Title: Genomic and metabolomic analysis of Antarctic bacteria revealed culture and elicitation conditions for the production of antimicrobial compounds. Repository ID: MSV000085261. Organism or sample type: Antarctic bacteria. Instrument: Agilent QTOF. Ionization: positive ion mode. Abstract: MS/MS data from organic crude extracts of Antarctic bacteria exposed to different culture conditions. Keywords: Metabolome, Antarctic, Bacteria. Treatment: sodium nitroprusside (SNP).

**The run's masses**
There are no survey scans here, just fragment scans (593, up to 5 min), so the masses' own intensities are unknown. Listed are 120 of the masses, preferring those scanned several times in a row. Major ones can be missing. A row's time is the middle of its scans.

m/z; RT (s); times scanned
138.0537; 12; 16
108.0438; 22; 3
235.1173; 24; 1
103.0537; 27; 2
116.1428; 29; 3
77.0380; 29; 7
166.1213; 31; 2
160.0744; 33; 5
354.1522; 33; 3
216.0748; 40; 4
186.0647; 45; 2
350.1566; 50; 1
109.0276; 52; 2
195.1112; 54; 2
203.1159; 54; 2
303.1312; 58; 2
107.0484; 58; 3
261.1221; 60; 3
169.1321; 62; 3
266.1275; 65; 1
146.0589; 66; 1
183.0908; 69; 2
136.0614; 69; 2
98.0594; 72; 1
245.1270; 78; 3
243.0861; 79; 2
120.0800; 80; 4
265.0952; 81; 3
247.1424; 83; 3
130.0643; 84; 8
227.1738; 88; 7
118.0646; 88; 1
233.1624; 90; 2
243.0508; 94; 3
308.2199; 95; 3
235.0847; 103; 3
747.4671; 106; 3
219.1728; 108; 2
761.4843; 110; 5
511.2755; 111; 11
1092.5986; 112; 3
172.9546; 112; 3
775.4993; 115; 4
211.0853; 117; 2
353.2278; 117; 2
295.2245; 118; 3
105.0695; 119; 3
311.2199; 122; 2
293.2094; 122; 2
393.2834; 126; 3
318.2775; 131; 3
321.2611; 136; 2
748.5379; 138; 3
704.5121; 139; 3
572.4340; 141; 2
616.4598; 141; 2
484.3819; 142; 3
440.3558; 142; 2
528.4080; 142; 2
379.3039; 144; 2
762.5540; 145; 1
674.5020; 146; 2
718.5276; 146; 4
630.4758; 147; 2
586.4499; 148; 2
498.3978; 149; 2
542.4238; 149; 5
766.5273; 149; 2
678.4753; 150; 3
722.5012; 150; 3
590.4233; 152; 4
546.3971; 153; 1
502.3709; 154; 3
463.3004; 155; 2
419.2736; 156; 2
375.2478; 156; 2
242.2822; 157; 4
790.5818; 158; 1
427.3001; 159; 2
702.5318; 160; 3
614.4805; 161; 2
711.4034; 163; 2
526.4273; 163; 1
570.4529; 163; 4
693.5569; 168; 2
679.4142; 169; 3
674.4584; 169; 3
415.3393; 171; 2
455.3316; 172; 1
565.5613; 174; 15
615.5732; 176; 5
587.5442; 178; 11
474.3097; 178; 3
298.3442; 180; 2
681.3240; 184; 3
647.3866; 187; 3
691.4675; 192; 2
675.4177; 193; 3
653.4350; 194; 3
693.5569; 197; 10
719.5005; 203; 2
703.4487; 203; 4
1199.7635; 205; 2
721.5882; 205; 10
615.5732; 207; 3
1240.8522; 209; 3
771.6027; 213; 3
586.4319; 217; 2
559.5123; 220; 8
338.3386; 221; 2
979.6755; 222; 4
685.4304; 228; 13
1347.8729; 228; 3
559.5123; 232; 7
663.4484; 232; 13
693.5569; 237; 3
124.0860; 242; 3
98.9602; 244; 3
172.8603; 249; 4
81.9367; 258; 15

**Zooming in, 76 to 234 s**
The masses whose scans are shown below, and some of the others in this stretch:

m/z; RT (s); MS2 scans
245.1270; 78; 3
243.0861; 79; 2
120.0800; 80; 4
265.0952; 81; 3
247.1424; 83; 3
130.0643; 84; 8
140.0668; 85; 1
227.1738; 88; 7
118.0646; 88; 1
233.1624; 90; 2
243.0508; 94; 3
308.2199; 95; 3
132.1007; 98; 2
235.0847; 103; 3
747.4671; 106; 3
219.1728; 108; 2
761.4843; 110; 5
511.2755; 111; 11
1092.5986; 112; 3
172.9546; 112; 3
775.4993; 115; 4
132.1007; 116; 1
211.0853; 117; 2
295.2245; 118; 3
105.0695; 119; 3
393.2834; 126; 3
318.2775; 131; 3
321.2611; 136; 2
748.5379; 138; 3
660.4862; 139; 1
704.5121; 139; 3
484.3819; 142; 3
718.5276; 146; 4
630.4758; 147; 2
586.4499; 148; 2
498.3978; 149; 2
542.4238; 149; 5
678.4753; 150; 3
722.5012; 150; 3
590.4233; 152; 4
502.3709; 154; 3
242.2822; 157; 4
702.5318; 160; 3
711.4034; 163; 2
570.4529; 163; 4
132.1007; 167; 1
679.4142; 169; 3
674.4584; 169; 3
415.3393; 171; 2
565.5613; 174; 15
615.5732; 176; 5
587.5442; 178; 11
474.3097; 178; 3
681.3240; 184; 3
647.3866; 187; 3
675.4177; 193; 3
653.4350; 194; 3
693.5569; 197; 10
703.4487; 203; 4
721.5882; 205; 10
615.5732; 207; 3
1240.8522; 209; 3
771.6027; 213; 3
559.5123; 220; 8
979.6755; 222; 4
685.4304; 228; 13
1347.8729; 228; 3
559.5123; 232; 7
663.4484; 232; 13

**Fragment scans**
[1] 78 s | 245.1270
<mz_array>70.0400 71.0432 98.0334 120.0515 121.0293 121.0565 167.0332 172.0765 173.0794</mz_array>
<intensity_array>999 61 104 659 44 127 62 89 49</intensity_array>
[M+H]+ of C14H16N2O2; a weak lead is cyclo(L-Phe-D-Pro), O=C1NC(Cc2ccccc2)C(=O)N2CCCC12 or something close to it. Confidence 0.54. Class: Carboxylic acids and derivatives. A better scan would help confirm this.
Peak formulas, by exact mass: 172.0765: C11H10NO+ (C3H7NO lost) | 121.0293: C7H5O2+ (C7H12N2 lost)

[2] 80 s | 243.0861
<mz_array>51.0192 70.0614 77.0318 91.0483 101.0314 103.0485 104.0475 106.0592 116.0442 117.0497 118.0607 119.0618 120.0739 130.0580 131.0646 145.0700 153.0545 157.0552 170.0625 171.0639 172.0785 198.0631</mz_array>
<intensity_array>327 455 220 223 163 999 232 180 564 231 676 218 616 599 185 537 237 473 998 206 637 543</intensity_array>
The ion is C12H11N4O2+. A better scan would help confirm this. Much of the strong signal is not assigned to this ion.

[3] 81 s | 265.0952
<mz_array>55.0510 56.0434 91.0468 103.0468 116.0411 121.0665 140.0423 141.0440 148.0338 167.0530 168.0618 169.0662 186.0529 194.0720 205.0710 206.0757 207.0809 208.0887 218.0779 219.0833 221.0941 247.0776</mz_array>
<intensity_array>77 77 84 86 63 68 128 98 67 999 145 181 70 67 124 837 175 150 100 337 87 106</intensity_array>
Tentative composition C16H13N2O2+. A better scan would help confirm this. Much of the strong signal is not assigned to this ion.

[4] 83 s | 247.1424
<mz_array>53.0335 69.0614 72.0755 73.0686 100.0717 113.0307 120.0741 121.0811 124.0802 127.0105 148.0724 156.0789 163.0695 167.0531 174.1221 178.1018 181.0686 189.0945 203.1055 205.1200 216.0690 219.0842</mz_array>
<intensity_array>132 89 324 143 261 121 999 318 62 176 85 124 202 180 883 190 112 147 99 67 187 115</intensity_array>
Tentative composition C14H19N2O2+. A better scan would help confirm this. Much of the strong signal is not assigned to this ion.

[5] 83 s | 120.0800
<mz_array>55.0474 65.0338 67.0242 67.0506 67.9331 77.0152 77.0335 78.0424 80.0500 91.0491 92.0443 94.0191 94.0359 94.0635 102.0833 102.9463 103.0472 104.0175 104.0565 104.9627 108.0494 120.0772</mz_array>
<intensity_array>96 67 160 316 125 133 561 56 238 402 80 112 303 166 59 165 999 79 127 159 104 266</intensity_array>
The ion is C8H10N+. A better scan would help confirm this. Much of the strong signal is not assigned to this ion.

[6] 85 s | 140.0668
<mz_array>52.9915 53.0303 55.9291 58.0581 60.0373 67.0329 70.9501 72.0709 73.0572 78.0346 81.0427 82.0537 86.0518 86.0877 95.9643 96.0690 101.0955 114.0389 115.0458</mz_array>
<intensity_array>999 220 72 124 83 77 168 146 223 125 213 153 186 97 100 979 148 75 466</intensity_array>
Tentative composition C5H11NNaO2+. A better scan would help confirm this. Much of the strong signal is not assigned to this ion.

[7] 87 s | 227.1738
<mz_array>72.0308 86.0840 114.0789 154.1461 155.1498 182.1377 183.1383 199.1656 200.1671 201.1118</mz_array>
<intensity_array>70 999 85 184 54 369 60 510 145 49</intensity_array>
Tentative composition C12H23N2O2+. Confidence 0.82. Class: Carboxylic acids and derivatives. A better scan would help confirm this.
Candidates, with the chance of each: Leucylleucine, CC(C)CC(N)C(=O)NC(CC(C)C)C(=O)O as [M+H-H2O]+ 0.15 | Cyclo-(Leu-Ile), CCC(C)C1N=C(O)C(CC(C)C)N=C1O as [M+H]+ 0.04 | none of these 0.81

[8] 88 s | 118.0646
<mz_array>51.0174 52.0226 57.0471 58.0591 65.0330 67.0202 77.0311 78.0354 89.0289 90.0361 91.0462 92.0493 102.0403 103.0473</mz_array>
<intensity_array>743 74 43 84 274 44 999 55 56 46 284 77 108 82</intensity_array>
Tentative composition C8H8N+. A better scan would help confirm this. Much of the strong signal is not assigned to this ion.

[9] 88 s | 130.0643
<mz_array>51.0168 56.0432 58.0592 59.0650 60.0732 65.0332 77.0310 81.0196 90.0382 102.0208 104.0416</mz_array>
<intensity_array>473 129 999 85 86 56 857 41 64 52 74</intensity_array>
The ion is C9H8N+. A better scan would help confirm this. Much of the strong signal is not assigned to this ion.

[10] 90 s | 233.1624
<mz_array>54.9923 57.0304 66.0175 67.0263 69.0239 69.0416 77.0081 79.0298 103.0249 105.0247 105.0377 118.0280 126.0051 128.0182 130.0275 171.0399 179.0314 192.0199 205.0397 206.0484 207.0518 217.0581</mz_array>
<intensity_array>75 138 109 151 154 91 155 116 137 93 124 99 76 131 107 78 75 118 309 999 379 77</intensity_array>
Tentative composition C14H21N2O+. A better scan would help confirm this. Much of the strong signal is not assigned to this ion.

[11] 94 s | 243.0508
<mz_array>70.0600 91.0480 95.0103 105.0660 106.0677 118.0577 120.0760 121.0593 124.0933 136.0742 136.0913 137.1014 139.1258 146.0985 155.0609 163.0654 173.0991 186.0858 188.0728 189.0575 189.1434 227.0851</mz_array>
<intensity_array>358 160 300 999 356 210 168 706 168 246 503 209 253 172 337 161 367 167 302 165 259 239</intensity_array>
Tentative composition C14H8N2NaO+. This ion alone may not settle the call. Much of the strong signal is not assigned to this ion.

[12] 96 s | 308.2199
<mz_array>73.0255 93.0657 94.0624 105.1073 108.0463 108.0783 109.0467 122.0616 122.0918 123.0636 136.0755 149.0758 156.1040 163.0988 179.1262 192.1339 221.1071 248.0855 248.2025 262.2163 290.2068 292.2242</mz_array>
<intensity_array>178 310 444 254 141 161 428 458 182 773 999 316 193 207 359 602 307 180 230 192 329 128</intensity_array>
Tentative composition C18H30NO3+. Much of the strong signal is not assigned to this ion.

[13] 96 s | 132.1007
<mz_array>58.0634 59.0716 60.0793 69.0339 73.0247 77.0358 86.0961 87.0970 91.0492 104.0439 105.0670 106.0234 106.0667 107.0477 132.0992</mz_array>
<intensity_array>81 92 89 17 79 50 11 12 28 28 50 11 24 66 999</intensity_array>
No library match. Candidate ion formulas, none certain: C6H14NO2+, score 0.30. Precursor loses CH2O2 to 86.0961. Small ions: 86.0961 C5H12N+, 60.0793 C3H10N+, 58.0634 C3H8N+.

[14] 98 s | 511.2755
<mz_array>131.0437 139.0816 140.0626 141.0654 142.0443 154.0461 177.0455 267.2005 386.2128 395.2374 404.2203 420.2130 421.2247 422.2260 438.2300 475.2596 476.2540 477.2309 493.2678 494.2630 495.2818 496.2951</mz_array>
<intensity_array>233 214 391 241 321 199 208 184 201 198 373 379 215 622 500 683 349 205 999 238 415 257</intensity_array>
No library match. No confident formula. Precursor loses H2O to 493.2678, C3H9NO2 to 420.2130.

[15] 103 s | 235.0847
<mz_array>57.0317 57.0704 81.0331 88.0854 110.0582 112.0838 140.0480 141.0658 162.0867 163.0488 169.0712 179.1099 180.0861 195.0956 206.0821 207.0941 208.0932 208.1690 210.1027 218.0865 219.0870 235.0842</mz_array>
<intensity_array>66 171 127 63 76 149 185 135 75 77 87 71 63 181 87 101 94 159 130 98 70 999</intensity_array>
Tentative composition C15H11N2O+. A better scan would help confirm this.

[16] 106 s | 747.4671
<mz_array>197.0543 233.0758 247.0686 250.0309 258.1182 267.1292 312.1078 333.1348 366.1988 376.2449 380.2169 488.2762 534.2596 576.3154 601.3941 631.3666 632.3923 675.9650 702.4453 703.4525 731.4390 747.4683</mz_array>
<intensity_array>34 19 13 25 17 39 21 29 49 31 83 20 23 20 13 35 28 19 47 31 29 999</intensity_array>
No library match. Candidate ion formulas, none certain: C43H63N4O7+, score 0.09. Precursor loses CH3NO to 702.4453.

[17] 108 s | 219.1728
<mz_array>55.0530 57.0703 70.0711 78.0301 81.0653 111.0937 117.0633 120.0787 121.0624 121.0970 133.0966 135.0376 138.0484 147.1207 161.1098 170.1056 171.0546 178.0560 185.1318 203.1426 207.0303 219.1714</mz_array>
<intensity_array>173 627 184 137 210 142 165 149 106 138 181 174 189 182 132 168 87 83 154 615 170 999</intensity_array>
Tentative composition C15H23O+.

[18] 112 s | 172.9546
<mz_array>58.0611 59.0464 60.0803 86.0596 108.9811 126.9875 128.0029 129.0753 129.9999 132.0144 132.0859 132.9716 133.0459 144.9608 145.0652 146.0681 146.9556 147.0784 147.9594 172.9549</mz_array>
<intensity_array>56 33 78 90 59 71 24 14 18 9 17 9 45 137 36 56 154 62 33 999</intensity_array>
Tentative composition C7H3Cl2O+. A better scan would help confirm this.

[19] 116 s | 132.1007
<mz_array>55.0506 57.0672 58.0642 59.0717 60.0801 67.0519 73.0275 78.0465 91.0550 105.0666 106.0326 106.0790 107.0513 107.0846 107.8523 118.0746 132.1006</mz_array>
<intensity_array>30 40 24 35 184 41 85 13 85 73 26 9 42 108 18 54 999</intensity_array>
Tentative composition C6H14NO2+.

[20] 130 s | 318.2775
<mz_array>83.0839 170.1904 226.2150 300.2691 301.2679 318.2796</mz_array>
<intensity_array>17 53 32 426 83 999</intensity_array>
The ion is C21H36NO+. Confidence 1.00. Class: Organonitrogen compounds.
Peak formulas, by exact mass: 318.2796: C21H36NO+ (precursor) | 300.2691: C21H34N+ (H2O lost) | 226.2150: C14H28NO+ (C7H8 lost) | 170.1904: C11H24N+ (C10H12O lost) | 83.0839: C6H11+

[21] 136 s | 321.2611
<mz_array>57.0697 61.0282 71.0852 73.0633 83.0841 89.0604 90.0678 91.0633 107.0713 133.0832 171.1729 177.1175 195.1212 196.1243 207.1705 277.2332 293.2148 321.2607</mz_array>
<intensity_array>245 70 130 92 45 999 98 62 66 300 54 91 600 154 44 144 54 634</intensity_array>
C17H37O5+; most likely C17H36O5 as [M+H]+. No structure assigned. Confidence 0.95. Class: Organooxygen compounds.
Candidates for C17H36O5 [M+H]+, with the chance of each: 2-[2-[2-(2-nonoxyethoxy)ethoxy]ethoxy]ethanol, CCCCCCCCCOCCOCCOCCOCCO 0.37 | 2-[2-[2-[2-(3-methyloctoxy)ethoxy]ethoxy]ethoxy]ethanol, CCCCCC(C)CCOCCOCCOCCOCCO 0.04 | none of these 0.59
Peak formulas, by exact mass: 321.2607: C17H37O5+ (precursor) | 195.1212: C8H19O5+ (C9H18 lost) | 171.1729: C11H23O+ (C6H14O4 lost) | 107.0713: C4H11O3+ | 83.0841: C6H11+ | 73.0633: C4H9O+ | 71.0852: C5H11+ | 61.0282: C2H5O2+ | 57.0697: C4H9+

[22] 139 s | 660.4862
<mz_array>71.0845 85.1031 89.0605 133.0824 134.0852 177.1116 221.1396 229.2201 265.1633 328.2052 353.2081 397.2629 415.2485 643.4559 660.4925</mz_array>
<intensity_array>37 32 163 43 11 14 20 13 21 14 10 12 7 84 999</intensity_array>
C32H70NO12+; most likely C32H66O12 as [M+NH4]+. No structure assigned. Confidence 0.94.
Candidates for C32H66O12 [M+NH4]+, with the chance of each: CCCCCCCCCCOCCOCCOCCOCCOCCOCCOCCOCCOCCOCCOCCO 0.44 | none of these 0.56
Peak formulas, by exact mass: 660.4925: C32H70NO12+ (precursor) | 643.4559: C32H67O12+ (NH3 lost) | 415.2485: C18H39O10+ | 353.2081: C23H29O3+ | 265.1633: C12H25O6+ | 177.1116: C8H17O4+ | 89.0605: C4H9O2+ | 71.0845: C5H11+

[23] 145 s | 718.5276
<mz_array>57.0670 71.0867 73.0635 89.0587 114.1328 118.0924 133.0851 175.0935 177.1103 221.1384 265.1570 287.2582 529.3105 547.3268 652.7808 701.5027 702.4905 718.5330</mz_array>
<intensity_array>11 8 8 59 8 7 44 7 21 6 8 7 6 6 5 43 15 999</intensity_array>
The ion is C35H76NO13+. Confidence 0.97. Class: Organooxygen compounds.
Peak formulas, by exact mass: 718.5330: C35H76NO13+ (precursor) | 702.4905: C34H72NO13+ (CH4 lost) | 701.5027: C35H73O13+ (NH3 lost) | 547.3268: C24H51O13+ (C11H25N lost) | 287.2582: C17H35O3+ | 265.1570: C19H21O+ | 221.1384: C10H21O5+ | 177.1103: C8H17O4+ | 133.0851: C6H13O3+ | 89.0587: C4H9O2+ | 73.0635: C4H9O+ | 71.0867: C5H11+

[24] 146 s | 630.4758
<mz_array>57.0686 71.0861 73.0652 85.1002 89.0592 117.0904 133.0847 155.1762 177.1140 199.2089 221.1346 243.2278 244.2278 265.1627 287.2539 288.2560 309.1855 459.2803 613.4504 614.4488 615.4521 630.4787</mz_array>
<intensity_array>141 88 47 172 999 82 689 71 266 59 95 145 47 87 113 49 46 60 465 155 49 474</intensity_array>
The ion is C31H68NO11+. Confidence 0.94. Class: Organooxygen compounds.
Peak formulas, by exact mass: 630.4787: C31H68NO11+ (precursor) | 614.4488: C30H64NO11+ (CH4 lost) | 613.4504: C31H65O11+ (NH3 lost) | 459.2803: C20H43O11+ (C11H25N lost) | 309.1855: C21H25O2+ | 265.1627: C12H25O6+ | 244.2278: C14H30NO2+ | 133.0847: C6H13O3+ | 117.0904: C6H13O2+ | 89.0592: C4H9O2+ | 85.1002: C6H13+ | 73.0652: C4H9O+ | 71.0861: C5H11+ | 57.0686: C4H9+

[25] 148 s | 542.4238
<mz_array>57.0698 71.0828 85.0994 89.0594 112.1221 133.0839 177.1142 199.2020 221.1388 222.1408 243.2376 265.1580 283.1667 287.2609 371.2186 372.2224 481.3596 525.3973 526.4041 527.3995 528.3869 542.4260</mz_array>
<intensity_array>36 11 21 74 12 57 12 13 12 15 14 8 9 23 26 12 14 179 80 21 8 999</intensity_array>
C27H60NO9+; most likely C27H56O9 as [M+NH4]+. No structure assigned. Confidence 0.93.
Candidates for C27H56O9 [M+NH4]+, with the chance of each: CCCCCCCCCCCOCCOCCOCCOCCOCCOCCOCCOCCO 0.47 | none of these 0.53
Peak formulas, by exact mass: 542.4260: C27H60NO9+ (precursor) | 525.3973: C27H57O9+ (NH3 lost) | 221.1388: C10H21O5+ | 133.0839: C6H13O3+ | 89.0594: C4H9O2+ | 85.0994: C6H13+ | 57.0698: C4H9+

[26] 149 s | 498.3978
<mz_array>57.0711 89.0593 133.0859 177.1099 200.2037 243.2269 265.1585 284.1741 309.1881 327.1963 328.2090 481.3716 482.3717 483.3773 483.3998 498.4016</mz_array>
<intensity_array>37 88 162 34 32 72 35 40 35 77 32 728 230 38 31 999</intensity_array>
The ion is C25H56NO8+. Confidence 0.90.
Peak formulas, by exact mass: 498.4016: C25H56NO8+ (precursor) | 482.3717: C24H52NO8+ (CH4 lost) | 481.3716: C25H53O8+ (NH3 lost) | 177.1099: C8H17O4+ | 133.0859: C6H13O3+ | 89.0593: C4H9O2+ | 57.0711: C4H9+

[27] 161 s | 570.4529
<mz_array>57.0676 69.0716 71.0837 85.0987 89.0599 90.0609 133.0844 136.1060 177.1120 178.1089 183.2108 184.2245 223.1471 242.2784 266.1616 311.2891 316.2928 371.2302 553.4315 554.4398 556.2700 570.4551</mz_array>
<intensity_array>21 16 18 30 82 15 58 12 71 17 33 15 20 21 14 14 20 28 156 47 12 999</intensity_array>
C29H64NO9+; most likely C29H60O9 as [M+NH4]+. No structure assigned. Confidence 0.90. Class: Organooxygen compounds.
Candidates for C29H60O9 [M+NH4]+, with the chance of each: CCCCCCCCCCCCCOCCOCCOCCOCCOCCOCCOCCOCCO 0.33 | CC(C)CCCCCCCCCCOCCOCCOCCOCCOCCOCCOCCOCCO 0.07 | none of these 0.60
Peak formulas, by exact mass: 570.4551: C29H64NO9+ (precursor) | 553.4315: C29H61O9+ (NH3 lost) | 266.1616: C11H24NO6+ | 223.1471: C17H19+ | 183.2108: C13H27+ | 177.1120: C8H17O4+ | 133.0844: C6H13O3+ | 89.0599: C4H9O2+ | 71.0837: C5H11+

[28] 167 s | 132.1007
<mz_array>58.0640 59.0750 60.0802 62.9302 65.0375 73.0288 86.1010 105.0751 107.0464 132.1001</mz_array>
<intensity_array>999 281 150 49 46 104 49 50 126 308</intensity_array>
The ion is C6H14NO2+. Confidence 1.00.
Candidates, with the chance of each: (2-hydroxy-3-oxopropyl)-trimethylazanium, C[N+](C)(C)CC(O)C=O as [M]+ 0.04 | acetyloxymethyl(trimethyl)azanium, CC(=O)OC[N+](C)(C)C as [M]+ 0.04 | Beta-alanine betaine, C[N+](C)(C)CCC(=O)[O-] as [M]+ 0.04 | none of these 0.88
Peak formulas, by exact mass: 132.1001: C6H14NO2+ (precursor) | 73.0288: C3H5O2+ (C3H9N lost) | 65.0375: C5H5+ | 60.0802: C3H10N+ (C3H4O2 lost) | 58.0640: C3H8N+ (C3H6O2 lost)

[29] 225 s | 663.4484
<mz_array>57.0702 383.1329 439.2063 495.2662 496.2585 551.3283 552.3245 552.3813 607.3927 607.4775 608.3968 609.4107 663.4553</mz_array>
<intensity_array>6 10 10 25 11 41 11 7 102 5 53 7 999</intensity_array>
Level 3: C42H63O4P | [M+H]+ | Tris(2,4-di-tert-butylphenyl)phosphate or isomer | CC(C)(C)c1ccc(OP(=O)(Oc2ccc(C(C)(C)C)cc2C(C)(C)C)Oc2ccc(C(C)(C)C)cc2C(C)(C)C)c(C(C)(C)C)c1.
Peak formulas, by exact mass: 663.4553: C42H64O4P+ (precursor) | 607.3927: C38H56O4P+ (C4H8 lost) | 551.3283: C34H48O4P+ (C8H16 lost) | 495.2662: C30H40O4P+ (C12H24 lost) | 439.2063: C26H32O4P+

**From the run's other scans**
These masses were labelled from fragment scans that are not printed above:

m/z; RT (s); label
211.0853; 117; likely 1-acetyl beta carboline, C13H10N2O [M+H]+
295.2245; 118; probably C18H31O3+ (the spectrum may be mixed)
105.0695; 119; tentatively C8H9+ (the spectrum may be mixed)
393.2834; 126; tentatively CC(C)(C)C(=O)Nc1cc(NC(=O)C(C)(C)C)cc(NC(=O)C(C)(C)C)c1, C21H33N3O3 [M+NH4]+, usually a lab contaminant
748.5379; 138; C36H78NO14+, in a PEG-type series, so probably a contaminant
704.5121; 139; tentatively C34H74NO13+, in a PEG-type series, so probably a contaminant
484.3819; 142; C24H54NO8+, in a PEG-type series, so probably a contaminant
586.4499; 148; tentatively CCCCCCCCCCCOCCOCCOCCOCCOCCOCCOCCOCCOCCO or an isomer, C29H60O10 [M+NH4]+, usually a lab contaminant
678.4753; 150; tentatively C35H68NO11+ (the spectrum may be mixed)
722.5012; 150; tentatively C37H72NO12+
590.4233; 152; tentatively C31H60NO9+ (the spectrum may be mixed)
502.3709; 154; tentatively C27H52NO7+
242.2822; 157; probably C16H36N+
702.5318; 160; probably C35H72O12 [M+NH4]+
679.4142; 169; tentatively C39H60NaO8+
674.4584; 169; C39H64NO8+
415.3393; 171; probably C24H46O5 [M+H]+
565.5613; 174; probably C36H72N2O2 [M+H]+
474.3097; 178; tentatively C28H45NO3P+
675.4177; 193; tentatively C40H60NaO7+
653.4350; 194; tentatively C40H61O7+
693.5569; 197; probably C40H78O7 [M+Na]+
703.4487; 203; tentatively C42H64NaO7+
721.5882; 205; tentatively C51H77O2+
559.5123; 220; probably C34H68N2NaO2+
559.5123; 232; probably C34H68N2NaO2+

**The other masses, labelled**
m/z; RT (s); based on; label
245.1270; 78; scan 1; tentatively cyclo(L-Phe-D-Pro) or an isomer, C14H16N2O2 [M+H]+
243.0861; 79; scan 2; probably C12H11N4O2+ (the spectrum may be mixed)
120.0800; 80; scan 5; probably C8H10N+ (the spectrum may be mixed)
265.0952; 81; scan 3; tentatively C16H13N2O2+ (the spectrum may be mixed)
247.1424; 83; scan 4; tentatively C14H19N2O2+ (the spectrum may be mixed)
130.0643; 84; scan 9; probably C9H8N+ (the spectrum may be mixed)
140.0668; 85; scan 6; tentatively C5H11NNaO2+ (the spectrum may be mixed)
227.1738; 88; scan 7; tentatively C12H23N2O2+
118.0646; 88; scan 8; tentatively C8H8N+ (the spectrum may be mixed)
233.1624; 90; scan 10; tentatively C14H21N2O+ (the spectrum may be mixed)
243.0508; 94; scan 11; tentatively C14H8N2NaO+ (the spectrum may be mixed)
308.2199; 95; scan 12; tentatively C18H30NO3+ (the spectrum may be mixed)
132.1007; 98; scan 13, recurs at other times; unknown (perhaps background, or a peak's tail)
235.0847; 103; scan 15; tentatively C15H11N2O+
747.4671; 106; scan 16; unknown
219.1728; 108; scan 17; tentatively C15H23O+
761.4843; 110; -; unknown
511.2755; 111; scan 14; unknown
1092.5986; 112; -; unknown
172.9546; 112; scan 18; tentatively C7H3Cl2O+
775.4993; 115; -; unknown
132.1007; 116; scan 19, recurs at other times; tentatively C6H14NO2+ (perhaps background, or a peak's tail)
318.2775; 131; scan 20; C21H36NO+
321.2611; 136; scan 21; probably C17H36O5 [M+H]+
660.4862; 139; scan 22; probably C32H66O12 [M+NH4]+, in a PEG-type series, so probably a contaminant
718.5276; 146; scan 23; C35H76NO13+, in a PEG-type series, so probably a contaminant
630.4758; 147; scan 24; C31H68NO11+, in a PEG-type series, so probably a contaminant
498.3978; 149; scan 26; C25H56NO8+, in a PEG-type series, so probably a contaminant
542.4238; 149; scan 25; probably C27H56O9 [M+NH4]+, in a PEG-type series, so probably a contaminant
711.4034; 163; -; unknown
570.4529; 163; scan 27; probably C29H60O9 [M+NH4]+
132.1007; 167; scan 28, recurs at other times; C6H14NO2+ (perhaps background, or a peak's tail)
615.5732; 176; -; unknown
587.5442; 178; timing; probably [M+Na]+ of the molecule that gives 565.5613 (C36H72N2O2)
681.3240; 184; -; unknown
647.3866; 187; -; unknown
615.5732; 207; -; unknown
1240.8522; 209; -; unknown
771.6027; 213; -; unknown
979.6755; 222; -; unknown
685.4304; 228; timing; probably [M+Na]+ of the molecule that gives 663.4484 (tentatively Tris(2,4-di-tert-butylphenyl)phosphate or an isomer), usually a lab contaminant
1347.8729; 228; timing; probably [2M+Na]+ of the molecule that gives 663.4484 (tentatively Tris(2,4-di-tert-butylphenyl)phosphate or an isomer), usually a lab contaminant
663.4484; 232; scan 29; tentatively Tris(2,4-di-tert-butylphenyl)phosphate or an isomer, C42H63O4P [M+H]+, usually a lab contaminant

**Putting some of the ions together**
- At 174 s, 2 masses probably come from one molecule, C36H72N2O2: 565.5613 [M+H]+ and 587.5442 [M+Na]+.
- At 232 s, 3 masses probably come from one molecule, tentatively Tris(2,4-di-tert-butylphenyl)phosphate or an isomer (C42H63O4P), usually a lab contaminant: 663.4484 [M+H]+, 685.4304 [M+Na]+ and 1347.8729 [2M+Na]+.